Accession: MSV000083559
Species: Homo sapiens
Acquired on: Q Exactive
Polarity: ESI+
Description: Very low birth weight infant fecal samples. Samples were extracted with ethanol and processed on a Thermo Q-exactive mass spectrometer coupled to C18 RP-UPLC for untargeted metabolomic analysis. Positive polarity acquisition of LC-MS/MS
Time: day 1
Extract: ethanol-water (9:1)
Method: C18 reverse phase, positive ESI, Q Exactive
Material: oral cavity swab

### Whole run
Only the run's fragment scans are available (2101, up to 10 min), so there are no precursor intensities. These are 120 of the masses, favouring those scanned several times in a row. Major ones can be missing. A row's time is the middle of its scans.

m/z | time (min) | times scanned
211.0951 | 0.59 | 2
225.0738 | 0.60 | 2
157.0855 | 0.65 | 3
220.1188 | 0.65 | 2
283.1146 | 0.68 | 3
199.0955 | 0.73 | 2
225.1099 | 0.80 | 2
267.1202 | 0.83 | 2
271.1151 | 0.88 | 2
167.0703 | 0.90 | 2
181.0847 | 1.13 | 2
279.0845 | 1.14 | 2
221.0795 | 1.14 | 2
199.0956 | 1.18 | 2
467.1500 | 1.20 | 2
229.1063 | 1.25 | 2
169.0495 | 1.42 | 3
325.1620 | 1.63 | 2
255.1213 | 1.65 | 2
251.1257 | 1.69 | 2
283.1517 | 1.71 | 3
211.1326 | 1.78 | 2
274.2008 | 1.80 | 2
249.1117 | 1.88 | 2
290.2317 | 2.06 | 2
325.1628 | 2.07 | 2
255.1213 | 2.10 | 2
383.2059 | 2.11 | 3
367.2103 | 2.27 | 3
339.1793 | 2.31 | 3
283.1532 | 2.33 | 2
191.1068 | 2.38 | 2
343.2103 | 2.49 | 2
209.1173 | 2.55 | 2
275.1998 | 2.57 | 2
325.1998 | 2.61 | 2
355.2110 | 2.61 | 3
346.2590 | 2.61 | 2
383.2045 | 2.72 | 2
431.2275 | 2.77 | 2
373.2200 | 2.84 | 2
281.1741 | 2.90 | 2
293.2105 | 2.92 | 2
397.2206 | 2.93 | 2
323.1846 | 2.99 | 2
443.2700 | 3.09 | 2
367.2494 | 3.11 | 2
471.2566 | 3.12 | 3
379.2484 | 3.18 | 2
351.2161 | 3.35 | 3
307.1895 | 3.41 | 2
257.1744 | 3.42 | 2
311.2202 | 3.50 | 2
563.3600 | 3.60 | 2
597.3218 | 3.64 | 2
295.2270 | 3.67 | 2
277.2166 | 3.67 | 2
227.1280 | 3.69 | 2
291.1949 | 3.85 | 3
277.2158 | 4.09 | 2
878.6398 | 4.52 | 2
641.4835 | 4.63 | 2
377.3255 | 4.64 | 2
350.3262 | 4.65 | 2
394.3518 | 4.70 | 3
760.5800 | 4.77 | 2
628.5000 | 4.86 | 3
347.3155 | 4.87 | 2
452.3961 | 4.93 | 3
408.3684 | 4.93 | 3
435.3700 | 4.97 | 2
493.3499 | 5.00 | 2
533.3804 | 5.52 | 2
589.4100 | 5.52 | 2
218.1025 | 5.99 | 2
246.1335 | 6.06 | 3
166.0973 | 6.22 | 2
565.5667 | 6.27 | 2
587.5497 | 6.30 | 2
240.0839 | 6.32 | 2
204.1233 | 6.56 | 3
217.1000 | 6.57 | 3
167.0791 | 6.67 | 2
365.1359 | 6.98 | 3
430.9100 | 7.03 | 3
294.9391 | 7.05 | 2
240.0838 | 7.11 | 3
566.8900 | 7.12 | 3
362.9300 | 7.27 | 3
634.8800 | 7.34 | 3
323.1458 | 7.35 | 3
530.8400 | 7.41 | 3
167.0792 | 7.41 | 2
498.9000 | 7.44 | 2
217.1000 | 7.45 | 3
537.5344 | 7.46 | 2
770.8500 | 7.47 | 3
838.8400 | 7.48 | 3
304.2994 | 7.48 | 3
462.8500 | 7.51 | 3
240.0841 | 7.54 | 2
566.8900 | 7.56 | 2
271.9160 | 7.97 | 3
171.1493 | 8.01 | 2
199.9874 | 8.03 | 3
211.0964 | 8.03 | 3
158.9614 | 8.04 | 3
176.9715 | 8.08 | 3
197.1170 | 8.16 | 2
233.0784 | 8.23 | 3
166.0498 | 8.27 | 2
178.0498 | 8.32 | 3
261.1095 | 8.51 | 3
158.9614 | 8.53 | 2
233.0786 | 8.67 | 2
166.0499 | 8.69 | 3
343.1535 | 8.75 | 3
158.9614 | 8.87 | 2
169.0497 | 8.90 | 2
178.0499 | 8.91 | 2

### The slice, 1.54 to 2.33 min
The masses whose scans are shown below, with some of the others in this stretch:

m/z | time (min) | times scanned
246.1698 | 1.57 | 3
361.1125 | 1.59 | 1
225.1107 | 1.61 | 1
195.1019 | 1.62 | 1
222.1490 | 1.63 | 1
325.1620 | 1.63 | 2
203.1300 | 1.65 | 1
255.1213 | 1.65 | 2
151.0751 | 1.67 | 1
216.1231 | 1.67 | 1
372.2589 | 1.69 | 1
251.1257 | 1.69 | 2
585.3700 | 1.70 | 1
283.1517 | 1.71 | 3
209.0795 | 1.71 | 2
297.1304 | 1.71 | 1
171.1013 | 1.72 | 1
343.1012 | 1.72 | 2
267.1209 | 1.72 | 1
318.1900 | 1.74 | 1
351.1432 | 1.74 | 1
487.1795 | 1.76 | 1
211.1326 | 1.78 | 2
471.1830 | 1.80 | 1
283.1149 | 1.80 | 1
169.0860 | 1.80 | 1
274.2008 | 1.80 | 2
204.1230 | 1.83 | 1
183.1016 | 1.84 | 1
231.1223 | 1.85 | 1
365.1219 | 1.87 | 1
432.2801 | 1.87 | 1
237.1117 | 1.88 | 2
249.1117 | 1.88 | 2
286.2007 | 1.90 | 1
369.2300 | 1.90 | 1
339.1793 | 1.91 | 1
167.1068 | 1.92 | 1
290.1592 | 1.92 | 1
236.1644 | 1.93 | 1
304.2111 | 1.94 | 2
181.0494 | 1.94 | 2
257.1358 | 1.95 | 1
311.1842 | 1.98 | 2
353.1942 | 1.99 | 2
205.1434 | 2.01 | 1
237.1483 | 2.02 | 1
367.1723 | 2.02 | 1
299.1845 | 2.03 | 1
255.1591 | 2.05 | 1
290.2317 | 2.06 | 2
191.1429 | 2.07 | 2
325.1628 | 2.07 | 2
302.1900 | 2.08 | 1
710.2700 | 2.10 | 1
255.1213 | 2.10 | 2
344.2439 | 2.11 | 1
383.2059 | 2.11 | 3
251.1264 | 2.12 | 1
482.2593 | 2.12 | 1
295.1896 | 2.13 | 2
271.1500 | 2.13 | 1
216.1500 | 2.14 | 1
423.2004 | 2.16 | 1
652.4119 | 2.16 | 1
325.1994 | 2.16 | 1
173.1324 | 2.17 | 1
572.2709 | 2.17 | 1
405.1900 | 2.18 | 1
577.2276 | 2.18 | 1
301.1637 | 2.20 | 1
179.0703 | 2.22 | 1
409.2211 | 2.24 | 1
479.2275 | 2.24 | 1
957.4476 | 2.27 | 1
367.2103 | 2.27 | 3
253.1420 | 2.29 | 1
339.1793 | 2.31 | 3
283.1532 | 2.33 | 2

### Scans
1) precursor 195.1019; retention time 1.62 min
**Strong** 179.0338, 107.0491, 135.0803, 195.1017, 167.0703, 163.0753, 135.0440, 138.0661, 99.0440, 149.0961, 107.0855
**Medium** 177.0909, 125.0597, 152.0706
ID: Ion C11H15O3+, likely [M+H]+ of C11H14O3; structure open.
Peaks: m/z 99.0440 C5H7O2+; m/z 107.0491 C7H7O+; m/z 107.0855 C8H11+; m/z 125.0597 C7H9O2+; m/z 135.0440 C8H7O2+; m/z 163.0753 C10H11O2+; m/z 167.0703 C9H11O3+; m/z 177.0909 C11H13O2+; m/z 195.1017 C11H15O3+ precursor

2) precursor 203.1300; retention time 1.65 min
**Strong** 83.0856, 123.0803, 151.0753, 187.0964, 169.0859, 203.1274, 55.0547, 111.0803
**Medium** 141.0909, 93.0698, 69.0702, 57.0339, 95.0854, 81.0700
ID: Ion C10H19O4+, likely [M+H]+ of C10H18O4; structure open.
Peaks: m/z 55.0547 C4H7+; m/z 57.0339 C3H5O+; m/z 69.0702 C5H9+; m/z 81.0700 C6H9+; m/z 83.0856 C6H11+; m/z 93.0698 C7H9+; m/z 95.0854 C7H11+; m/z 111.0803 C7H11O+; m/z 141.0909 C8H13O2+; m/z 151.0753 C9H11O2+; m/z 169.0859 C9H13O3+; m/z 187.0964 C9H15O4+; m/z 203.1274 C10H19O4+ precursor

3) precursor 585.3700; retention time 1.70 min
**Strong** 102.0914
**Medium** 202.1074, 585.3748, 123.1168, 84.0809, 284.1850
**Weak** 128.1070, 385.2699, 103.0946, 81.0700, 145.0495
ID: Ion formula probably C30H53N2O9+.
Chance of each structure for C30H52N2O9 [M+H]+: CC1(C)CC(OC(=O)CCC(=O)OC2CC(C)(C)N(CCOC(=O)CCC(=O)O)C(C)(C)C2)CC(C)(C)N1CCO (in silico): 0.10; something else: 0.90
Peaks: m/z 81.0700 C6H9+; m/z 84.0809 C5H10N+; m/z 102.0914 C5H12NO+; m/z 123.1168 C9H15+; m/z 128.1070 C7H14NO+; m/z 145.0495 C6H9O4+; m/z 202.1074 C9H16NO4+; m/z 284.1850 C15H26NO4+; m/z 385.2699 C20H37N2O5+; m/z 585.3748 C30H53N2O9+ precursor

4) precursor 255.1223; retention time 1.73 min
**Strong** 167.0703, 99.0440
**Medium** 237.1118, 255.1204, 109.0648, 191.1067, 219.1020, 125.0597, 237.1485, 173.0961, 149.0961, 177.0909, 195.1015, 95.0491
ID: Ion formula C13H19O5+; adduct and structure open. A better scan would help confirm this.
Peaks: m/z 95.0491 C6H7O+; m/z 99.0440 C5H7O2+; m/z 109.0648 C7H9O+; m/z 125.0597 C7H9O2+; m/z 167.0703 C9H11O3+; m/z 173.0961 C12H13O+; m/z 177.0909 C11H13O2+; m/z 191.1067 C12H15O2+; m/z 195.1015 C11H15O3+; m/z 219.1020 C13H15O3+; m/z 237.1118 C13H17O4+; m/z 255.1204 C13H19O5+ precursor

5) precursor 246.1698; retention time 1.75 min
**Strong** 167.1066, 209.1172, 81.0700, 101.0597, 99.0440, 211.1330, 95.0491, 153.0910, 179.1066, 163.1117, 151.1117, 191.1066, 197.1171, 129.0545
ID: Ion C12H24NO4+, likely [M+NH4]+ of C12H20O4; structure open.
Peaks: m/z 81.0700 C6H9+; m/z 95.0491 C6H7O+; m/z 99.0440 C5H7O2+; m/z 101.0597 C5H9O2+; m/z 129.0545 C6H9O3+; m/z 151.1117 C10H15O+; m/z 153.0910 C9H13O2+; m/z 163.1117 C11H15O+; m/z 167.1066 C10H15O2+; m/z 179.1066 C11H15O2+; m/z 197.1171 C11H17O3+; m/z 211.1330 C12H19O3+

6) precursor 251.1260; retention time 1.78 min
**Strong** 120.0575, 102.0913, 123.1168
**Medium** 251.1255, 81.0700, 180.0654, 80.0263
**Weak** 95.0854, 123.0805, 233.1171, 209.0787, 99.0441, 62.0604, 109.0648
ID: Ion formula probably C14H19O4+. A better scan would help confirm this.
Peaks: m/z 80.0263 C5H4O+•; m/z 81.0700 C6H9+; m/z 95.0854 C7H11+; m/z 99.0441 C5H7O2+; m/z 109.0648 C7H9O+; m/z 120.0575 C8H8O+•; m/z 123.1168 C9H15+; m/z 233.1171 C14H17O3+; m/z 251.1255 C14H19O4+ precursor

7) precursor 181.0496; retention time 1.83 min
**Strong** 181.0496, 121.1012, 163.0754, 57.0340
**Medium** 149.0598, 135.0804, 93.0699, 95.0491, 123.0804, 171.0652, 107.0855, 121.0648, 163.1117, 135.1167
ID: Ion formula C9H9O4+; adduct and structure open.

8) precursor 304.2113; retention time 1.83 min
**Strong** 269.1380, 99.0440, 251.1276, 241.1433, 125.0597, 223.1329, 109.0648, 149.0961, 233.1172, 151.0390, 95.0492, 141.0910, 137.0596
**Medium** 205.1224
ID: No formula scored well. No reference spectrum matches.

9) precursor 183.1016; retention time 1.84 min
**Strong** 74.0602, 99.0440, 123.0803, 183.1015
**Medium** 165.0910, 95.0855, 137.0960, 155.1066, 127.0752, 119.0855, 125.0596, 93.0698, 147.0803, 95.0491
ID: Ion C10H15O3+, likely [M+H]+ of C10H14O3; structure open.
Peaks: m/z 93.0698 C7H9+; m/z 95.0491 C6H7O+; m/z 95.0855 C7H11+; m/z 99.0440 C5H7O2+; m/z 119.0855 C9H11+; m/z 125.0596 C7H9O2+; m/z 127.0752 C7H11O2+; m/z 137.0960 C9H13O+; m/z 147.0803 C10H11O+; m/z 155.1066 C9H15O2+; m/z 165.0910 C10H13O2+; m/z 183.1015 C10H15O3+ precursor

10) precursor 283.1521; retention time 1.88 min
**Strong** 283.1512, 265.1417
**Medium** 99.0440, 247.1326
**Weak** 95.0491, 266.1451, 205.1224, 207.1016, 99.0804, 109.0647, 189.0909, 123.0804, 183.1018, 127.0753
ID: Mass differences fit H2O to 265.1417. No formula scored well. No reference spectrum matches.

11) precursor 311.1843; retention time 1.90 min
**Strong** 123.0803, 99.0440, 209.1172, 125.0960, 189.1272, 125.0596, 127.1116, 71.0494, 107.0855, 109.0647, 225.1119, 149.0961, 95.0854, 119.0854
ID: Ion formula probably C17H27O5+.
Peaks: m/z 71.0494 C4H7O+; m/z 95.0854 C7H11+; m/z 99.0440 C5H7O2+; m/z 107.0855 C8H11+; m/z 109.0647 C7H9O+; m/z 119.0854 C9H11+; m/z 125.0596 C7H9O2+; m/z 127.1116 C8H15O+; m/z 189.1272 C13H17O+; m/z 209.1172 C12H17O3+; m/z 225.1119 C12H17O4+

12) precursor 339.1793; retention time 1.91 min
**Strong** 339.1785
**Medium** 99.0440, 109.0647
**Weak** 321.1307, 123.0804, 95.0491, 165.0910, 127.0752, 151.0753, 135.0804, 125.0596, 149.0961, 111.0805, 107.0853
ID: Ion formula probably C18H27O6+. A better scan would help confirm this.
Peaks: m/z 95.0491 C6H7O+; m/z 99.0440 C5H7O2+; m/z 107.0853 C8H11+; m/z 109.0647 C7H9O+; m/z 111.0805 C7H11O+; m/z 125.0596 C7H9O2+; m/z 127.0752 C7H11O2+; m/z 151.0753 C9H11O2+; m/z 165.0910 C10H13O2+; m/z 339.1785 C18H27O6+ precursor

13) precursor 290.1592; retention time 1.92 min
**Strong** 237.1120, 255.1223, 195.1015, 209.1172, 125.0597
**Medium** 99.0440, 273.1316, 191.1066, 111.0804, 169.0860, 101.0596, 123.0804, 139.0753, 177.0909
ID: Ion formula C13H24NO6+; adduct and structure open.
Peaks: m/z 99.0440 C5H7O2+; m/z 101.0596 C5H9O2+; m/z 111.0804 C7H11O+; m/z 125.0597 C7H9O2+; m/z 139.0753 C8H11O2+; m/z 169.0860 C9H13O3+; m/z 177.0909 C11H13O2+; m/z 191.1066 C12H15O2+; m/z 195.1015 C11H15O3+; m/z 209.1172 C12H17O3+; m/z 237.1120 C13H17O4+; m/z 255.1223 C13H19O5+

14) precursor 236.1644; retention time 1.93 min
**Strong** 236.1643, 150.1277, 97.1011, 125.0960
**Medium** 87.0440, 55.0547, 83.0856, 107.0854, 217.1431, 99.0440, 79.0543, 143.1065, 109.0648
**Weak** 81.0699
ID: Ion formula C14H22NO2+; adduct and structure open.
Peaks: m/z 55.0547 C4H7+; m/z 79.0543 C6H7+; m/z 81.0699 C6H9+; m/z 83.0856 C6H11+; m/z 87.0440 C4H7O2+; m/z 97.1011 C7H13+; m/z 99.0440 C5H7O2+; m/z 107.0854 C8H11+; m/z 109.0648 C7H9O+; m/z 143.1065 C8H15O2+; m/z 150.1277 C10H16N+; m/z 236.1643 C14H22NO2+ precursor

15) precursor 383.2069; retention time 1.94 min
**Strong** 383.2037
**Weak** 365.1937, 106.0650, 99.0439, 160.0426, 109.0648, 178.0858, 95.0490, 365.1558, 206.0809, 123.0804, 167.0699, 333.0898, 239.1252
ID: Small ions: 106.0650 C7H8N+. No formula scored well. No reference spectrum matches.

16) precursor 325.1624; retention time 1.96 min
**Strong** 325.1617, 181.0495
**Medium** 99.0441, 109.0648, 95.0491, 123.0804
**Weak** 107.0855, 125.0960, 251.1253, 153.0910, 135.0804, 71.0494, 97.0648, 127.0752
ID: Ion C15H26NaO6+, likely [M+Na]+ of C15H26O6; structure open.
Peaks: m/z 71.0494 C4H7O+; m/z 95.0491 C6H7O+; m/z 97.0648 C6H9O+; m/z 99.0441 C5H7O2+; m/z 107.0855 C8H11+; m/z 109.0648 C7H9O+; m/z 127.0752 C7H11O2+; m/z 153.0910 C9H13O2+; m/z 251.1253 C12H20NaO4+; m/z 325.1617 C15H26NaO6+ precursor

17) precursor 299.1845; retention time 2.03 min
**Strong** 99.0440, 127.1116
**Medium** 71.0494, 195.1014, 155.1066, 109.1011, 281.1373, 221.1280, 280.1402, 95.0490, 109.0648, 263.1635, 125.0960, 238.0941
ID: Ion formula C16H27O5+; adduct and structure open. This ion alone may not settle the call.
Peaks: m/z 71.0494 C4H7O+; m/z 95.0490 C6H7O+; m/z 99.0440 C5H7O2+; m/z 109.0648 C7H9O+; m/z 109.1011 C8H13+; m/z 127.1116 C8H15O+; m/z 155.1066 C9H15O2+; m/z 195.1014 C11H15O3+; m/z 263.1635 C16H23O3+

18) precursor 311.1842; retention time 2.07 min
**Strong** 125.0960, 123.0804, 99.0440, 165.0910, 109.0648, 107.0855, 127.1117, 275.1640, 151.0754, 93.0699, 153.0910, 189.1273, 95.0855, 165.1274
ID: Ion formula probably C17H27O5+.
Peaks: m/z 93.0699 C7H9+; m/z 95.0855 C7H11+; m/z 99.0440 C5H7O2+; m/z 107.0855 C8H11+; m/z 109.0648 C7H9O+; m/z 127.1117 C8H15O+; m/z 151.0754 C9H11O2+; m/z 153.0910 C9H13O2+; m/z 165.0910 C10H13O2+; m/z 165.1274 C11H17O+; m/z 189.1273 C13H17O+; m/z 275.1640 C17H23O3+

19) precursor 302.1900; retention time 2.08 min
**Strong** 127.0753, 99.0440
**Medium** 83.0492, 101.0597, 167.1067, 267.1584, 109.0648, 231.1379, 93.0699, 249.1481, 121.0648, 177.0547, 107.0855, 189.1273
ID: Small ions: 107.0855 C8H11+, 93.0699 C7H9+. No formula scored well. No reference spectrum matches.

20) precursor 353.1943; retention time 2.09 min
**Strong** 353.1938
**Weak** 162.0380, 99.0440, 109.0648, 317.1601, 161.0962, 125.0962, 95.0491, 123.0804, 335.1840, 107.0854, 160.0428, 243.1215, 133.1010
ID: Ion C17H30NaO6+, likely [M+Na]+ of C17H30O6; structure open. A better scan would help confirm this.
Peaks: m/z 95.0491 C6H7O+; m/z 99.0440 C5H7O2+; m/z 107.0854 C8H11+; m/z 109.0648 C7H9O+; m/z 161.0962 C11H13O+; m/z 335.1840 C17H28NaO5+; m/z 353.1938 C17H30NaO6+ precursor

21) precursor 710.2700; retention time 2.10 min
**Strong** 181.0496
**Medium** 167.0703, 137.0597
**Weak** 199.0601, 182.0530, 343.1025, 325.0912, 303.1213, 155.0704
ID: Ion C33H44NO16+, likely [M+NH4]+ of C33H40O16; structure open. Likely class: Tannins.
Peaks: m/z 137.0597 C8H9O2+; m/z 155.0704 C8H11O3+; m/z 167.0703 C9H11O3+; m/z 181.0496 C9H9O4+; m/z 199.0601 C9H11O5+; m/z 303.1213 C17H19O5+; m/z 325.0912 C15H17O8+; m/z 343.1025 C15H19O9+

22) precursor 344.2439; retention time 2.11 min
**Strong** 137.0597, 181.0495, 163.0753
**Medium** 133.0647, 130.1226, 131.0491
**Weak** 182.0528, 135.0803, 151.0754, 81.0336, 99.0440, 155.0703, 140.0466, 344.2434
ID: Ion C18H34NO5+, likely [M+H]+ of C18H33NO5; structure open. A better scan would help confirm this.
Peaks: m/z 81.0336 C5H5O+; m/z 99.0440 C5H7O2+; m/z 130.1226 C7H16NO+; m/z 131.0491 C9H7O+; m/z 133.0647 C9H9O+; m/z 137.0597 C8H9O2+; m/z 151.0754 C9H11O2+; m/z 155.0703 C8H11O3+; m/z 163.0753 C10H11O2+; m/z 181.0495 C9H9O4+; m/z 344.2434 C18H34NO5+ precursor

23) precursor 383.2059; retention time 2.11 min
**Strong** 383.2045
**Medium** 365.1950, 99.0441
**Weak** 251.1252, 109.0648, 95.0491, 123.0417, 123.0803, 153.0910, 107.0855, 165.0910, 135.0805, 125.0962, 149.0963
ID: Ion formula probably C18H32NaO7+.
Peaks: m/z 95.0491 C6H7O+; m/z 99.0441 C5H7O2+; m/z 107.0855 C8H11+; m/z 109.0648 C7H9O+; m/z 123.0417 C5H8NaO2+; m/z 153.0910 C9H13O2+; m/z 165.0910 C10H13O2+; m/z 251.1252 C12H20NaO4+; m/z 365.1950 C18H30NaO6+; m/z 383.2045 C18H32NaO7+ precursor

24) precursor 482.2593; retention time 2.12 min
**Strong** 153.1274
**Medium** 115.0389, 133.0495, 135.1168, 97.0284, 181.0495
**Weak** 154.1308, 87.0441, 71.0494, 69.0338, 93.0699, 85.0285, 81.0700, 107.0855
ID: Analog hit: a known compound | CC(O)C=CC1C(C)CC(OC2OC(COC3OCC(O)(CO)C3O)C(O)C(O)C2O)CC1(C)C | [M+NH4]+ | delta -42.0470 | -C3H6. Formula C21H36O11, [M+NH4]+. The formula is firmer than the structure.
Peaks: m/z 69.0338 C4H5O+; m/z 81.0700 C6H9+; m/z 85.0285 C4H5O2+; m/z 87.0441 C4H7O2+; m/z 93.0699 C7H9+; m/z 97.0284 C5H5O2+; m/z 107.0855 C8H11+; m/z 115.0389 C5H7O3+; m/z 133.0495 C5H9O4+; m/z 135.1168 C10H15+; m/z 153.1274 C10H17O+

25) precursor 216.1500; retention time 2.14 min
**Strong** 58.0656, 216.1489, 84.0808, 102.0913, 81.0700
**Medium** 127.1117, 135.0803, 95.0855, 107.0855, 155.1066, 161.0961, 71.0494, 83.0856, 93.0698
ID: Small ions: 107.0855 C8H11+, 95.0855 C7H11+, 93.0698 C7H9+, 84.0808 C5H10N+, 83.0856 C6H11+, 81.0700 C6H9+, 58.0656 C3H8N+. No formula scored well. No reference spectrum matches.

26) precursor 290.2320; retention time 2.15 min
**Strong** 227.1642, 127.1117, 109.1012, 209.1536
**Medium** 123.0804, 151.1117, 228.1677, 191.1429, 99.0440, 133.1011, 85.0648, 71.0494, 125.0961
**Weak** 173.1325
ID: Ion C15H32NO4+, likely [M+NH4]+ of C15H28O4; structure open.
Peaks: m/z 71.0494 C4H7O+; m/z 85.0648 C5H9O+; m/z 99.0440 C5H7O2+; m/z 109.1012 C8H13+; m/z 127.1117 C8H15O+; m/z 151.1117 C10H15O+; m/z 173.1325 C13H17+; m/z 191.1429 C13H19O+; m/z 209.1536 C13H21O2+; m/z 227.1642 C13H23O3+

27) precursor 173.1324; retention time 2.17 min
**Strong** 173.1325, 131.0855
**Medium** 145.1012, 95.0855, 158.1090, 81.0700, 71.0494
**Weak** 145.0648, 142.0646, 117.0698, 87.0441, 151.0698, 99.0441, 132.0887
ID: Ion formula C13H17+; adduct and structure open.
Peaks: m/z 81.0700 C6H9+; m/z 95.0855 C7H11+; m/z 117.0698 C9H9+; m/z 131.0855 C10H11+; m/z 145.1012 C11H13+; m/z 158.1090 C12H14+•; m/z 173.1325 C13H17+ precursor

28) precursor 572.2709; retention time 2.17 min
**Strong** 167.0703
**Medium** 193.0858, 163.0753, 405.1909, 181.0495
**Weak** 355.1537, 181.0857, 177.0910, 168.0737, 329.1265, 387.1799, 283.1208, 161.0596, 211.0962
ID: [M+NH4]+ of C27H38O12; a weak lead is Ssioriside, COc1cc(CC(CO)C(COC2OCC(O)C(O)C2O)Cc2cc(OC)c(O)c(OC)c2)cc(OC)c1O or something close to it.
Peaks: m/z 161.0596 C10H9O2+; m/z 163.0753 C10H11O2+; m/z 167.0703 C9H11O3+; m/z 177.0910 C11H13O2+; m/z 181.0495 C9H9O4+; m/z 181.0857 C10H13O3+; m/z 193.0858 C11H13O3+; m/z 211.0962 C11H15O4+; m/z 405.1909 C22H29O7+

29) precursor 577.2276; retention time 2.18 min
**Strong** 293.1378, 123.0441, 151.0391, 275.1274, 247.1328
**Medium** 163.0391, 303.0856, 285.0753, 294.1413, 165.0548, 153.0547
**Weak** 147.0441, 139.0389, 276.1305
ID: Elutes with scan 28, and together they fit one molecule, C27H38O12, as [M+NH4]+ there and [M+Na]+ here. Without that clue: Ion formula C29H37O12+; adduct and structure open.
Peaks: m/z 123.0441 C7H7O2+; m/z 139.0389 C7H7O3+; m/z 147.0441 C9H7O2+; m/z 151.0391 C8H7O3+; m/z 153.0547 C8H9O3+; m/z 163.0391 C9H7O3+; m/z 165.0548 C9H9O3+; m/z 247.1328 C15H19O3+; m/z 275.1274 C16H19O4+; m/z 285.0753 C16H13O5+; m/z 293.1378 C16H21O5+; m/z 303.0856 C16H15O6+

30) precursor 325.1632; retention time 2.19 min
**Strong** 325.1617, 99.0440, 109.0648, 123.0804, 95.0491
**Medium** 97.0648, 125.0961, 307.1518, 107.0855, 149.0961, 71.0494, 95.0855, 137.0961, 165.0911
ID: Mass differences fit H2O to 307.1518. Formula candidates: C17H25O6+, score 0.85. The first would be C17H24O6 as [M+H]+. If C17H25O6+: fragments: 165.0911 C10H13O2+, 137.0961 C9H13O+, 109.0648 C7H9O+, 107.0855 C8H11+, 99.0440 C5H7O2+, 97.0648 C6H9O+, 95.0855 C7H11+, 95.0491 C6H7O+, 71.0494 C4H7O+. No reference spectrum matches. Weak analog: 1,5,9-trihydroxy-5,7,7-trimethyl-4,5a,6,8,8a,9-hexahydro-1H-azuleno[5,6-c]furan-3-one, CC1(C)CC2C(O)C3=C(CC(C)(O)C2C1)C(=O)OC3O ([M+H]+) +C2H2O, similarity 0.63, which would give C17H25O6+.

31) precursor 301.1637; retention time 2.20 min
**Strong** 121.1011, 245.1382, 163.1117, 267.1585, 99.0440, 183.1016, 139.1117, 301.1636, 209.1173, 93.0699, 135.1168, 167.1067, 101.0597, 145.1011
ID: Ion formula C15H25O6+; adduct and structure open.
Peaks: m/z 93.0699 C7H9+; m/z 99.0440 C5H7O2+; m/z 101.0597 C5H9O2+; m/z 135.1168 C10H15+; m/z 139.1117 C9H15O+; m/z 145.1011 C11H13+; m/z 163.1117 C11H15O+; m/z 167.1067 C10H15O2+; m/z 183.1016 C10H15O3+; m/z 209.1173 C12H17O3+; m/z 245.1382 C12H21O5+; m/z 301.1636 C15H25O6+ precursor

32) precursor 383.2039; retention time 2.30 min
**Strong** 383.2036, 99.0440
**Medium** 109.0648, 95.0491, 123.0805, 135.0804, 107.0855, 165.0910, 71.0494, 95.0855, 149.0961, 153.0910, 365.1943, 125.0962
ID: Mass differences fit H2O to 365.1943. Formula candidates: C20H31O7+, score 0.60; C18H32NaO7+, score 0.19. If C20H31O7+: fragments: 365.1943 C20H29O6+, 165.0910 C10H13O2+, 153.0910 C9H13O2+, 109.0648 C7H9O+, 107.0855 C8H11+, 99.0440 C5H7O2+, 95.0855 C7H11+, 95.0491 C6H7O+, 71.0494 C4H7O+. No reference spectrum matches. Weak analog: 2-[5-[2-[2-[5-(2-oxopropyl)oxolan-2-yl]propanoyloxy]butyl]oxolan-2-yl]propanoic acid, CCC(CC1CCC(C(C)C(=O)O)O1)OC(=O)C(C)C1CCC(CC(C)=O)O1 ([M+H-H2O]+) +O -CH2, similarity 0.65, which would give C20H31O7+.

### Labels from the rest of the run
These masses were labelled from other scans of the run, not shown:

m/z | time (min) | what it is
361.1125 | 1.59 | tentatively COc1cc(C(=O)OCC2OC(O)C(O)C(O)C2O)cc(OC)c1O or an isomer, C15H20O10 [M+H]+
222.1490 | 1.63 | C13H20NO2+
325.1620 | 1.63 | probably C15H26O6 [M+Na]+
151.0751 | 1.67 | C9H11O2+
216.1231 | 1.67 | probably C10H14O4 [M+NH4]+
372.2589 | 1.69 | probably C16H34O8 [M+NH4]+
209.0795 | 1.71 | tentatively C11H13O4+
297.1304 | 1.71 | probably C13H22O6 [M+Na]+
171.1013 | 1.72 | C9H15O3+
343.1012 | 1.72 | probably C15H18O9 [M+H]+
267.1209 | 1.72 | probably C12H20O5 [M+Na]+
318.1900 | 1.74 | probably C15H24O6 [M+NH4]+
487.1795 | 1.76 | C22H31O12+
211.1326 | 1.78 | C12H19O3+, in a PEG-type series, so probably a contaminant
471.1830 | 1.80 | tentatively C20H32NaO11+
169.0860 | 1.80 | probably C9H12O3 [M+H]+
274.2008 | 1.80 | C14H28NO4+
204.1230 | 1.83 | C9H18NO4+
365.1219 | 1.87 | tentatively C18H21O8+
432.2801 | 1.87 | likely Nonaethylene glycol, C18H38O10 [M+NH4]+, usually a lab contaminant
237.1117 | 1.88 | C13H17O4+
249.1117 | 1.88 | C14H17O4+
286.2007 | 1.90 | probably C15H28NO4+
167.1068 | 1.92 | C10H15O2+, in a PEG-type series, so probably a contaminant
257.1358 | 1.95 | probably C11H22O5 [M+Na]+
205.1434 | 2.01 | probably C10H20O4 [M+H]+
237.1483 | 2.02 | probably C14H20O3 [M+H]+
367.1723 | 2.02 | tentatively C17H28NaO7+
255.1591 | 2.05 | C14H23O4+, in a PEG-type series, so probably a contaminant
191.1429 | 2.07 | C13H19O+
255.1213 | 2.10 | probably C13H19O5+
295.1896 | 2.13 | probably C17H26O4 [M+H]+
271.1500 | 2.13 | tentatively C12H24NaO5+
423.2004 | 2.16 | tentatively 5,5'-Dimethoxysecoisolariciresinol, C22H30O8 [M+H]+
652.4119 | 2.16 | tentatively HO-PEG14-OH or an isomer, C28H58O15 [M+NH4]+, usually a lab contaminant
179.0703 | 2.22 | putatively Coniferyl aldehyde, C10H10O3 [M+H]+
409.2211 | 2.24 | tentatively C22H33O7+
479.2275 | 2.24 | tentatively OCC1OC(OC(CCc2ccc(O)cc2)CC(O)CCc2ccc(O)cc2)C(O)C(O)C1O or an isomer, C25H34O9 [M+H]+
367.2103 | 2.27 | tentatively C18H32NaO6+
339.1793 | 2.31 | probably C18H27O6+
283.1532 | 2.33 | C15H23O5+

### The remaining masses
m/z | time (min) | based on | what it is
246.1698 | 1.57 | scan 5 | probably C12H20O4 [M+NH4]+
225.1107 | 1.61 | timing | probably [M+Na]+ of the molecule that gives 203.1300 (C10H18O4)
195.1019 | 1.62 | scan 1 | probably C11H14O3 [M+H]+
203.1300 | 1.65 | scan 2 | probably C10H18O4 [M+H]+
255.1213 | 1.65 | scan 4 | probably C13H19O5+
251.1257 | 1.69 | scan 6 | tentatively C14H19O4+
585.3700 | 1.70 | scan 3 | tentatively C30H53N2O9+
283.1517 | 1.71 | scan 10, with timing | probably [M+H-H2O]+ of the molecule that gives 318.1900 (C15H24O6)
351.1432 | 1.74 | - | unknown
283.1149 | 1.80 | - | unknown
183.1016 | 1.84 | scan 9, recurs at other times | probably C10H14O3 [M+H]+ (perhaps background, or a peak's tail)
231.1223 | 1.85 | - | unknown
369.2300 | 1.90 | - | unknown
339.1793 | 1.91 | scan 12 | tentatively C18H27O6+
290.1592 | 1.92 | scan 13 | C13H24NO6+
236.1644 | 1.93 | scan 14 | C14H22NO2+
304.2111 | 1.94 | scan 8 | unknown
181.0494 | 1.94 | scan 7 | probably C9H9O4+
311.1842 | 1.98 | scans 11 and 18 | tentatively C17H27O5+
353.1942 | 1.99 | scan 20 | probably C17H30O6 [M+Na]+
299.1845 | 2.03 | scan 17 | probably C16H27O5+, in a PEG-type series, so probably a contaminant
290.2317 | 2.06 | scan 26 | probably C15H28O4 [M+NH4]+
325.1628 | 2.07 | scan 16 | probably C15H26O6 [M+Na]+
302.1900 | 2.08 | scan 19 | unknown
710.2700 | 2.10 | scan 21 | probably C33H40O16 [M+NH4]+
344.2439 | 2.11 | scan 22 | probably C18H33NO5 [M+H]+
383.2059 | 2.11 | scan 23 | tentatively C18H32NaO7+
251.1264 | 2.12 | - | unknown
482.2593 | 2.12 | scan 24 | probably C21H36O11 [M+NH4]+
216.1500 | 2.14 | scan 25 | unknown
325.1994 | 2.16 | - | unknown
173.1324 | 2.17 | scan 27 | C13H17+
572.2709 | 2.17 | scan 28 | tentatively Ssioriside or an isomer, C27H38O12 [M+NH4]+
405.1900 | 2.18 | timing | probably [M+H-H2O]+ of the molecule that gives 423.2004 (tentatively 5,5'-Dimethoxysecoisolariciresinol)
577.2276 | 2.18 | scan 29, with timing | C29H37O12+, though it may just be [M+Na]+ of the molecule that gives 572.2709 (tentatively Ssioriside or an isomer)
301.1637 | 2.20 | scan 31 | C15H25O6+
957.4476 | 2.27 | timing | probably [2M+H]+ of the molecule that gives 479.2275 (C25H34O9)
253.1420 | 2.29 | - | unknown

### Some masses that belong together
- At 1.65 min, 2 masses probably come from one molecule, C10H18O4: 203.1300 [M+H]+ and 225.1107 [M+Na]+.
- At 1.74 min, 2 masses probably come from one molecule, C15H24O6: 318.1900 [M+NH4]+ and 283.1517 [M+H-H2O]+.
- At 2.16 min, 2 masses probably come from one molecule, tentatively 5,5'-Dimethoxysecoisolariciresinol (C22H30O8): 423.2004 [M+H]+ and 405.1900 [M+H-H2O]+.
- At 2.24 min, 2 masses probably come from one molecule, tentatively OCC1OC(OC(CCc2ccc(O)cc2)CC(O)CCc2ccc(O)cc2)C(O)C(O)C1O or an isomer (C25H34O9): 479.2275 [M+H]+ and 957.4476 [2M+H]+.